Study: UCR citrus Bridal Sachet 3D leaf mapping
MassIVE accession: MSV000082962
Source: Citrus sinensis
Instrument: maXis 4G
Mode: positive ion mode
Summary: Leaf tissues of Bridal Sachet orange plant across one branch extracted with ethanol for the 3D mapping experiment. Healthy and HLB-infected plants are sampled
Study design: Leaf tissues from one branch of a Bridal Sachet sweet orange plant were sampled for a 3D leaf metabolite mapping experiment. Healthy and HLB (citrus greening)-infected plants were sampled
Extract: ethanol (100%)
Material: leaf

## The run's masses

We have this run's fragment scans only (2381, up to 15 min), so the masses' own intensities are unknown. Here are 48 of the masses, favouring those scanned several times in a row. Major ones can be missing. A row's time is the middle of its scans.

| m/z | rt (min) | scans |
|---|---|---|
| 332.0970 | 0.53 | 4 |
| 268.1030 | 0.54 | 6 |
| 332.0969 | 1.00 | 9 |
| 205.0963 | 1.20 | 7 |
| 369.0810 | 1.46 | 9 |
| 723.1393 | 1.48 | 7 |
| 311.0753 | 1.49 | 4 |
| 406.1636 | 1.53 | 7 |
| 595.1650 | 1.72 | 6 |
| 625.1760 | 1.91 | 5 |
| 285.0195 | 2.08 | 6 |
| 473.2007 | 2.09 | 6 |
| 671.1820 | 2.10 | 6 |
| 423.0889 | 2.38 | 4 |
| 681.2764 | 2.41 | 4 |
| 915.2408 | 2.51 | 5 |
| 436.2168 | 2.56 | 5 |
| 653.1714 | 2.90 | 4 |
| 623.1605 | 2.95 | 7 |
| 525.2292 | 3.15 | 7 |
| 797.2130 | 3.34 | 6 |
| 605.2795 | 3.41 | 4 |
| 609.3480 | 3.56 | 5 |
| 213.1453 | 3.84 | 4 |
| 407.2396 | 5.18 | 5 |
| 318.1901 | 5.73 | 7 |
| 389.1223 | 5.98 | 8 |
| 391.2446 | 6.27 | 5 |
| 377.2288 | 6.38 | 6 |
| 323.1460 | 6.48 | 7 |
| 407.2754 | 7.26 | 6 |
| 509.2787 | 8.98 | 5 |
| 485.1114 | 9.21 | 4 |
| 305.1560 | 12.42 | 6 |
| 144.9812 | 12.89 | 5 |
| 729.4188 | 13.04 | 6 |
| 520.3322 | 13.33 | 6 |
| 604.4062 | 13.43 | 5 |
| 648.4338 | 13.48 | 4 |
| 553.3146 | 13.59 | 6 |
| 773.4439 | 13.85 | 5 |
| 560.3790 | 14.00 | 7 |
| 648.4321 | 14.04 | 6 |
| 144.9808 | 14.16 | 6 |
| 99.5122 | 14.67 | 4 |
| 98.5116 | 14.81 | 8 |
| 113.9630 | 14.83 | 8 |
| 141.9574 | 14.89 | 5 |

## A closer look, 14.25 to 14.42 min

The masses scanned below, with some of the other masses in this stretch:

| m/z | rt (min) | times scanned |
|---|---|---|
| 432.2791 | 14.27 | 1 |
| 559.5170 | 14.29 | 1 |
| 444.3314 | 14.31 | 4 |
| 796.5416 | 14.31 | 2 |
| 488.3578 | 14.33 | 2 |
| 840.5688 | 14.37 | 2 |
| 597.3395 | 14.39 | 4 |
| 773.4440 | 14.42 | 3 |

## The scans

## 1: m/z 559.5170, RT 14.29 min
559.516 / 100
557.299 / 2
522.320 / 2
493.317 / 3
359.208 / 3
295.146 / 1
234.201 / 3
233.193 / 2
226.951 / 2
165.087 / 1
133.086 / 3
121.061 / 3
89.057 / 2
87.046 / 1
Ion formula C34H68N2NaO2+; adduct and structure open. This ion alone may not settle the call.

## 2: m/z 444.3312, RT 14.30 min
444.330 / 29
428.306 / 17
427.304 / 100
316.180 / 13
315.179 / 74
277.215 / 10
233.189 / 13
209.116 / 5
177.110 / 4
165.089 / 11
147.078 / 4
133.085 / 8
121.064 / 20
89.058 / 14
[M+NH4]+ of C24H42O6, probably CC(C)(C)CC(C)(C)c1ccc(OCCOCCOCCOCCOCCO)cc1. (p = 0.74). Likely class: Benzene and substituted derivatives.
Assigned peaks:
444.330 = C24H46NO6+ precursor
427.304 = C24H43O6+ loss of NH3
315.179 = C16H27O6+ (*c1ccc(OCCOCCOCCOCCOCCO)cc1)
233.189 = C16H25O+ (*CCOc1ccc(C(C)(C)CC(C)(C)C)cc1)
209.116 = C12H17O3+
165.089 = C10H13O2+
121.064 = C8H9O+
Candidates for C24H42O6 [M+NH4]+, with the chance of each:
CC(C)(C)CC(C)(C)c1ccc(OCCOCCOCCOCCOCCO)cc1 (74%)
CCCCCC(C)(C)c1ccc(OCCOCCOCCOCCOCCO)cc1 (5%)
not listed (21%)

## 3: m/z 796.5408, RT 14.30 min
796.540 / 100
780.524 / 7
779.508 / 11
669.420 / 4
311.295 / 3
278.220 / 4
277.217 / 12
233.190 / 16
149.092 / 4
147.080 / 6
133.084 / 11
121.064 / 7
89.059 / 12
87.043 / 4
[M+NH4]+ of C40H74O14; a weak lead is Triton X-100.13, CC(C)(C)CC(C)(C)c1ccc(OCCOCCOCCOCCOCCOCCOCCOCCOCCOCCOCCOCCOCCO)cc1 or something close to it. (p = 0.52).
Assigned peaks:
796.540 = C40H78NO14+ precursor
779.508 = C40H75O14+ loss of NH3
311.295 = C20H39O2+
277.217 = C18H29O2+
233.190 = C16H25O+
147.080 = C10H11O+
133.084 = C6H13O3+
121.064 = C8H9O+
89.059 = C4H9O2+
87.043 = C4H7O2+
Candidates for C40H74O14 [M+NH4]+, with the chance of each:
Triton X-100.13, CC(C)(C)CC(C)(C)c1ccc(OCCOCCOCCOCCOCCOCCOCCOCCOCCOCCOCCOCCOCCO)cc1 (50%)
CCCCCCCCc1ccc(OCCOCCOCCOCCOCCOCCOCCOCCOCCOCCOCCOCCOCCO)cc1 (11%)
not listed (39%)

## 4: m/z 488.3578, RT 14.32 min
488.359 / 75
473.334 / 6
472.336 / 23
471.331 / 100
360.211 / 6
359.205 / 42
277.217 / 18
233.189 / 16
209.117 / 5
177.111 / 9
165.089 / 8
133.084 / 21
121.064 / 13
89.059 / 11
[M+NH4]+ of C26H46O7, probably CC(C)(C)CC(C)(C)c1ccc(OCCOCCOCCOCCOCCOCCO)cc1. (p = 0.77). Likely class: Benzene and substituted derivatives.
Assigned peaks:
471.331 = C26H47O7+ loss of NH3
359.205 = C18H31O7+ (*c1ccc(OCCOCCOCCOCCOCCOCCO)cc1)
233.189 = C16H25O+ (*CCOc1ccc(C(C)(C)CC(C)(C)C)cc1)
209.117 = C12H17O3+
121.064 = C8H9O+
Candidates for C26H46O7 [M+NH4]+, with the chance of each:
CC(C)(C)CC(C)(C)c1ccc(OCCOCCOCCOCCOCCOCCO)cc1 (77%)
not listed (23%)

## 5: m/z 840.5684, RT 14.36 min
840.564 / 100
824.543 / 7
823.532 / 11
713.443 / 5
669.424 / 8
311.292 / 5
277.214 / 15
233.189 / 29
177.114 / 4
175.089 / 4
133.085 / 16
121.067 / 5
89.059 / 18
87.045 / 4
Tentative composition C42H82NO15+. (p = 0.60).
Assigned peaks:
840.564 = C42H82NO15+ precursor
823.532 = C42H79O15+ loss of NH3
311.292 = C20H39O2+
277.214 = C18H29O2+
233.189 = C16H25O+
133.085 = C6H13O3+
89.059 = C4H9O2+
Candidates for C42H78O15 [M+NH4]+, with the chance of each:
Triton X-100.14, CC(C)(C)CC(C)(C)c1ccc(OCCOCCOCCOCCOCCOCCOCCOCCOCCOCCOCCOCCOCCOCCO)cc1 (12%)
CCCCCCCCc1ccc(OCCOCCOCCOCCOCCOCCOCCOCCOCCOCCOCCOCCOCCOCCO)cc1 (8%)
not listed (80%)

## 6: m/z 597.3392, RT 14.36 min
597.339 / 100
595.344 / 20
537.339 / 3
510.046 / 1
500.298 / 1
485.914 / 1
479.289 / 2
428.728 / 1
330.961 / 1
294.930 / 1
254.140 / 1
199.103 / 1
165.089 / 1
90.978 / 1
Ion formula C30H54KO9+; adduct and structure open. This ion alone may not settle the call.

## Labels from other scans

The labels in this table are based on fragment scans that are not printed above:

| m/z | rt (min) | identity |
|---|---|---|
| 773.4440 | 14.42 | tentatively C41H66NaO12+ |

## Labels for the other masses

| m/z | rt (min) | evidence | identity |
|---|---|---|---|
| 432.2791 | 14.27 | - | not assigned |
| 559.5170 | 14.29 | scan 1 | probably C34H68N2NaO2+ |
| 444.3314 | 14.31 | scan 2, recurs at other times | likely CC(C)(C)CC(C)(C)c1ccc(OCCOCCOCCOCCOCCO)cc1, C24H42O6 [M+NH4]+, usually a lab contaminant (perhaps background, or a peak's tail) |
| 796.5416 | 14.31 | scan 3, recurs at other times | tentatively Triton X-100.13 or an isomer, C40H74O14 [M+NH4]+, usually a lab contaminant (perhaps background, or a peak's tail) |
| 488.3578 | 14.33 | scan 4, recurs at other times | likely CC(C)(C)CC(C)(C)c1ccc(OCCOCCOCCOCCOCCOCCO)cc1, C26H46O7 [M+NH4]+, usually a lab contaminant (perhaps background, or a peak's tail) |
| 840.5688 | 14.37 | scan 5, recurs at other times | tentatively C42H82NO15+ (perhaps background, or a peak's tail) |
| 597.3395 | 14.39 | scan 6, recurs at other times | probably C30H54KO9+ (perhaps background, or a peak's tail) |